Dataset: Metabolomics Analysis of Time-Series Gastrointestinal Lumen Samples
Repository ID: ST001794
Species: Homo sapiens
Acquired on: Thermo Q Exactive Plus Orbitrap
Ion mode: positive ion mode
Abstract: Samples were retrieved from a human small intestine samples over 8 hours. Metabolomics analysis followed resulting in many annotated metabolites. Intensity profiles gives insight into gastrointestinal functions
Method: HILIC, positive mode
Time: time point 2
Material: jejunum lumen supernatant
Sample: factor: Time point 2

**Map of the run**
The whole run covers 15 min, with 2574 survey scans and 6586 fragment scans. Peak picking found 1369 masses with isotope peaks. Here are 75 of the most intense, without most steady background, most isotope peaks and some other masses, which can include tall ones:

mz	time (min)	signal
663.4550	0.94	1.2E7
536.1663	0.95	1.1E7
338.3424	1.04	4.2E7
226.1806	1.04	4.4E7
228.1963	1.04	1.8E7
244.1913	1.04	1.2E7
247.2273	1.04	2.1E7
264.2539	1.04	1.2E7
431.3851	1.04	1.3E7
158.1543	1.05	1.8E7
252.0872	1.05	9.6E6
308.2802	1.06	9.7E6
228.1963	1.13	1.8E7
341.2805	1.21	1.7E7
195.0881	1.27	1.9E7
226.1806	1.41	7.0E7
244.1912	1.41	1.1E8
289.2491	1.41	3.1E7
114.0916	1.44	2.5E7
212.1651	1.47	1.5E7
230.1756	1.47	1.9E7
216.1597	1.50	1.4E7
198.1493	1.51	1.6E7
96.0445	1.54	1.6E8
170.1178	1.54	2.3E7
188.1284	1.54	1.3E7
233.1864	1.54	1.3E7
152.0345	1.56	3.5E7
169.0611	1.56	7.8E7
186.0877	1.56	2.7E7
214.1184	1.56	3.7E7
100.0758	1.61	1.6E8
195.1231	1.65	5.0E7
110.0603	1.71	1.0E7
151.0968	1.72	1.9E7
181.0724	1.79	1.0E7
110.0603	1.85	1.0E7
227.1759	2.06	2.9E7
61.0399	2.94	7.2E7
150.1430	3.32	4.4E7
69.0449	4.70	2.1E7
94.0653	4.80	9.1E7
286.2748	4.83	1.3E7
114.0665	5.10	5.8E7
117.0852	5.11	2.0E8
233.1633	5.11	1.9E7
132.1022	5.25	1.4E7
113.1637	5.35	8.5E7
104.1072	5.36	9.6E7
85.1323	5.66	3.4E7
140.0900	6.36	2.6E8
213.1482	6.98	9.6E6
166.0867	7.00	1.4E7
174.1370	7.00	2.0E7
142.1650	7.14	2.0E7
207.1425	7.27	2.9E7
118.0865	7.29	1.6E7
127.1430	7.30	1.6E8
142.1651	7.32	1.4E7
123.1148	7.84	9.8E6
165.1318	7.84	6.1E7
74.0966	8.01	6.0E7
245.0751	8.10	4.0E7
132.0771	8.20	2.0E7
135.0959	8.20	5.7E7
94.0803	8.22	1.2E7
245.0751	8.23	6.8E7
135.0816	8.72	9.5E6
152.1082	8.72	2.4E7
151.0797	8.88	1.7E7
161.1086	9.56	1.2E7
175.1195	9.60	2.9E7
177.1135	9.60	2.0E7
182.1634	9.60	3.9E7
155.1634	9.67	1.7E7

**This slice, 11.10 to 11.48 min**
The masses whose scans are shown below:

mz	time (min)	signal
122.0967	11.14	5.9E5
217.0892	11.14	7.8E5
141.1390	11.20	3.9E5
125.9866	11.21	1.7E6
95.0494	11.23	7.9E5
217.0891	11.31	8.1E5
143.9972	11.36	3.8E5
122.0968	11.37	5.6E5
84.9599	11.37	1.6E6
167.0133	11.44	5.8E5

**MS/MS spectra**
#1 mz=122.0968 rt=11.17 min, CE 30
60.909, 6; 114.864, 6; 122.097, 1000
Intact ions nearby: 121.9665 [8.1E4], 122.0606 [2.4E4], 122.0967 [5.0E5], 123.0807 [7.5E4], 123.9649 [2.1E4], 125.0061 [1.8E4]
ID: Composition C8H12N+; not identified further. A better scan would help confirm this.

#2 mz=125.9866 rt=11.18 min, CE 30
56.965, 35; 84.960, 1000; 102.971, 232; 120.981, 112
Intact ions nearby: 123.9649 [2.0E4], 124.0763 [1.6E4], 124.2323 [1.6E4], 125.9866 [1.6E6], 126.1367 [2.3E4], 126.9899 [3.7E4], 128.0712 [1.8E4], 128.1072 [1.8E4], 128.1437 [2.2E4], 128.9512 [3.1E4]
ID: Reads as calcium adduct ion (CaC3H4NO2+). Confidence 0.65.

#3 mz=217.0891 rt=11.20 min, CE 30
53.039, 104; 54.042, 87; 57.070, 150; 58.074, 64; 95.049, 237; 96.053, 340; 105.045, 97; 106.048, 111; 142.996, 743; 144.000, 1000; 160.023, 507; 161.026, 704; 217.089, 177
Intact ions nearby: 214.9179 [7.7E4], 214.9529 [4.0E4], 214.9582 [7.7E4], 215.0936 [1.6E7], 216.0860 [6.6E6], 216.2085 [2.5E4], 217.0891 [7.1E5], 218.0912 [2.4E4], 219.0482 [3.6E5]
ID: Reads as magnesium adduct ion (MgC4H16N3O4Na+). Confidence 0.55.

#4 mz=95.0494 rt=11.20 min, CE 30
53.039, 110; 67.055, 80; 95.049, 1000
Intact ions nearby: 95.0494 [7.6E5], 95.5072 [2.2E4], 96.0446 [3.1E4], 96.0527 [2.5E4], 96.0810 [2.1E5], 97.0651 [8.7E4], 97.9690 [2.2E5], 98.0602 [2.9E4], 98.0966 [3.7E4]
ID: C6H7O+; most likely C6H6O as [M+H]+. No structure assigned. Confidence 0.86.
Ranked candidates for C6H6O [M+H]+:
- Phenol, Oc1ccccc1, p=41%
- bicyclo[2.2.0]hex-5-en-2-one, O=C1CC2C=CC12, p=4%
- none of these, p=55%
Annotated peaks:
- 95.049 = precursor
- 67.055 = C5H7+ (loss of CO)
- 53.039 = C4H5+ (loss of C2H2O)

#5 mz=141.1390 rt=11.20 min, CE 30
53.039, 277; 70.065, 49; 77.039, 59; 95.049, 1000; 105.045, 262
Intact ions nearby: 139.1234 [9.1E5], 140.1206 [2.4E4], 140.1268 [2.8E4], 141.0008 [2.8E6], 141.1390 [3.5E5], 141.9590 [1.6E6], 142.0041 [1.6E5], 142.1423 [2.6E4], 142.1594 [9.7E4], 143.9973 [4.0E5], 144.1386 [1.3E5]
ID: C8H17N2+; most likely C8H16N2 as [M+H]+. No structure assigned. Some main peaks are unassigned, so the spectrum may be mixed. The spectrum may be mixed.

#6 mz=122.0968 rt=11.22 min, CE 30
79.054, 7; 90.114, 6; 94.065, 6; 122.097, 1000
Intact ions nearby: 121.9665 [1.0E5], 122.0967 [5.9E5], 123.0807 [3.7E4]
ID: C8H12N+; most likely C8H11N as [M+H]+. No structure assigned. Confidence 0.78.
Ranked candidates for C8H11N [M+H]+:
- N-ethylaniline, CCNc1ccccc1, p=28%
- 2-Ethylaniline, CCc1ccccc1N, p=7%
- none of these, p=65%
Annotated peaks:
- 122.097 = precursor
- 94.065 = C6H8N+ (loss of C2H4)
- 79.054 = C6H7+ (loss of C2H5N)

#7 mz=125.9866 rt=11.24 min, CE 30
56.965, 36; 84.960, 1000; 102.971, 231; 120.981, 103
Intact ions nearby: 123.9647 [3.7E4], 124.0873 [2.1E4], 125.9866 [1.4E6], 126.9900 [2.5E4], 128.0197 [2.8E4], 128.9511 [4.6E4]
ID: Reads as calcium adduct ion (CaC3H4NO2+). Confidence 0.65.

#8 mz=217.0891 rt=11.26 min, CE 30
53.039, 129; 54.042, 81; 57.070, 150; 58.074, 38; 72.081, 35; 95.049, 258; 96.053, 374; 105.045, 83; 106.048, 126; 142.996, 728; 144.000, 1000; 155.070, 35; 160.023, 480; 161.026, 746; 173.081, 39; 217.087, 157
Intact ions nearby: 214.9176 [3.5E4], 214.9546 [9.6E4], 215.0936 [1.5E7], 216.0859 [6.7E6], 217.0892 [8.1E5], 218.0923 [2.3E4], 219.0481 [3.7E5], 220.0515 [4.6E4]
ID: Reads as magnesium adduct ion (MgC4H16N3O4Na+). Confidence 0.55.

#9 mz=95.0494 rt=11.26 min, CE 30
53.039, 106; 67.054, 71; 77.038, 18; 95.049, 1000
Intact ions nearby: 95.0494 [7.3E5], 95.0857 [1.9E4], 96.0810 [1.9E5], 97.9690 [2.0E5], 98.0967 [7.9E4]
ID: C6H7O+; most likely C6H6O as [M+H]+. No structure assigned. Confidence 0.88.
Ranked candidates for C6H6O [M+H]+:
- Phenol, Oc1ccccc1, p=43%
- none of these, p=57%
Annotated peaks:
- 95.049 = precursor
- 77.038 = C6H5+ (loss of H2O)
- 67.054 = C5H7+ (loss of CO)
- 53.039 = C4H5+ (loss of C2H2O)

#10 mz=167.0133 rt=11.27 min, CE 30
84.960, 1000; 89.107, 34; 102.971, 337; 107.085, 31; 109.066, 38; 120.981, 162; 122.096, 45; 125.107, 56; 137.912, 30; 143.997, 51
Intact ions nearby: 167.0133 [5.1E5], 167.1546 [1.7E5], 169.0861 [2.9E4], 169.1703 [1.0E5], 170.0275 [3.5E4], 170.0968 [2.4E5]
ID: Reads as inorganic or metal-containing ion. Confidence 0.80.

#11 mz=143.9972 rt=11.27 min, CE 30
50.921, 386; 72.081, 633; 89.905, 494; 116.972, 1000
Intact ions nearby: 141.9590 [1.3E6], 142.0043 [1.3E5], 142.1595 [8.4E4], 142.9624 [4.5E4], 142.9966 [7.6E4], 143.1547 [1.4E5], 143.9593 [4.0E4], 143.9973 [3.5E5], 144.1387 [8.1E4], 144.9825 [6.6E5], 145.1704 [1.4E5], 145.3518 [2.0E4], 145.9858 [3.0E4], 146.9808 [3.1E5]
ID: Reads as inorganic or metal-containing ion. Confidence 0.65.

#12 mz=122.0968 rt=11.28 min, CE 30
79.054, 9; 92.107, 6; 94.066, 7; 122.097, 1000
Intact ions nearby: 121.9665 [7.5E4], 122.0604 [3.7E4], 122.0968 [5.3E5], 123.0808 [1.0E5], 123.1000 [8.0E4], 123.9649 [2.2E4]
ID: C8H12N+; most likely C8H11N as [M+H]+. No structure assigned. Confidence 0.78.
Ranked candidates for C8H11N [M+H]+:
- N-ethylaniline, CCNc1ccccc1, p=28%
- 2-Ethylaniline, CCc1ccccc1N, p=6%
- none of these, p=66%
Annotated peaks:
- 122.097 = precursor
- 94.066 = C6H8N+ (loss of C2H4)
- 79.054 = C6H7+ (loss of C2H5N)

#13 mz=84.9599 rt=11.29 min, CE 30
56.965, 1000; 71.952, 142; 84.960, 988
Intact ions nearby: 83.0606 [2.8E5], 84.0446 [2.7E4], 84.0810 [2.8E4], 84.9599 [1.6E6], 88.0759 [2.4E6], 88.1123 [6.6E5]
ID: Reads as inorganic or metal-containing ion. A better scan would help confirm this. Confidence 0.78.

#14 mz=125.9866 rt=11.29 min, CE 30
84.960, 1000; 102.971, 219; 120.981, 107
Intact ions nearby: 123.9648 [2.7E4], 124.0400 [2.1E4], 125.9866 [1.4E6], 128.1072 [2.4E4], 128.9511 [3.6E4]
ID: Reads as calcium adduct ion (CaC3H4NO2+). Confidence 0.65.

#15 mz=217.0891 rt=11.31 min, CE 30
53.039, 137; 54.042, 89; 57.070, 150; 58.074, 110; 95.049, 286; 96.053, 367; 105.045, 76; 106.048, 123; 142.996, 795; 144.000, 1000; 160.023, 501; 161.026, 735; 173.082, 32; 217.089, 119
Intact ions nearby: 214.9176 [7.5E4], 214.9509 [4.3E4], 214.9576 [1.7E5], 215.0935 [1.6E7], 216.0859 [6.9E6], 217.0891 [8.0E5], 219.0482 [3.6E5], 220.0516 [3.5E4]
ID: Reads as magnesium adduct ion (MgC4H16N3O4Na+). Confidence 0.55.

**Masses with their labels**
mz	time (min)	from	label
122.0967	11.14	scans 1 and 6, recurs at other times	probably C8H11N [M+H]+ (perhaps background, or a peak's tail)
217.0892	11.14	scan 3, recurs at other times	probably a magnesium adduct ion (perhaps background, or a peak's tail)
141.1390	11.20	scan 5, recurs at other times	probably C8H16N2 [M+H]+ (the spectrum may be mixed) (perhaps background, or a peak's tail)
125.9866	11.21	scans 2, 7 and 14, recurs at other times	probably a calcium adduct ion (perhaps background, or a peak's tail)
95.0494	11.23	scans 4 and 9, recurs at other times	probably C6H6O [M+H]+ (perhaps background, or a peak's tail)
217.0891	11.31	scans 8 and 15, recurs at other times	probably a magnesium adduct ion (perhaps background, or a peak's tail)
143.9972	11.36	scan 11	probably an inorganic or metal-containing ion
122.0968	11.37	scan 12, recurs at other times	probably C8H11N [M+H]+ (perhaps background, or a peak's tail)
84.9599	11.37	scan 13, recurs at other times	probably an inorganic or metal-containing ion (perhaps background, or a peak's tail)
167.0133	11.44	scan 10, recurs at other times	probably an inorganic or metal-containing ion (perhaps background, or a peak's tail)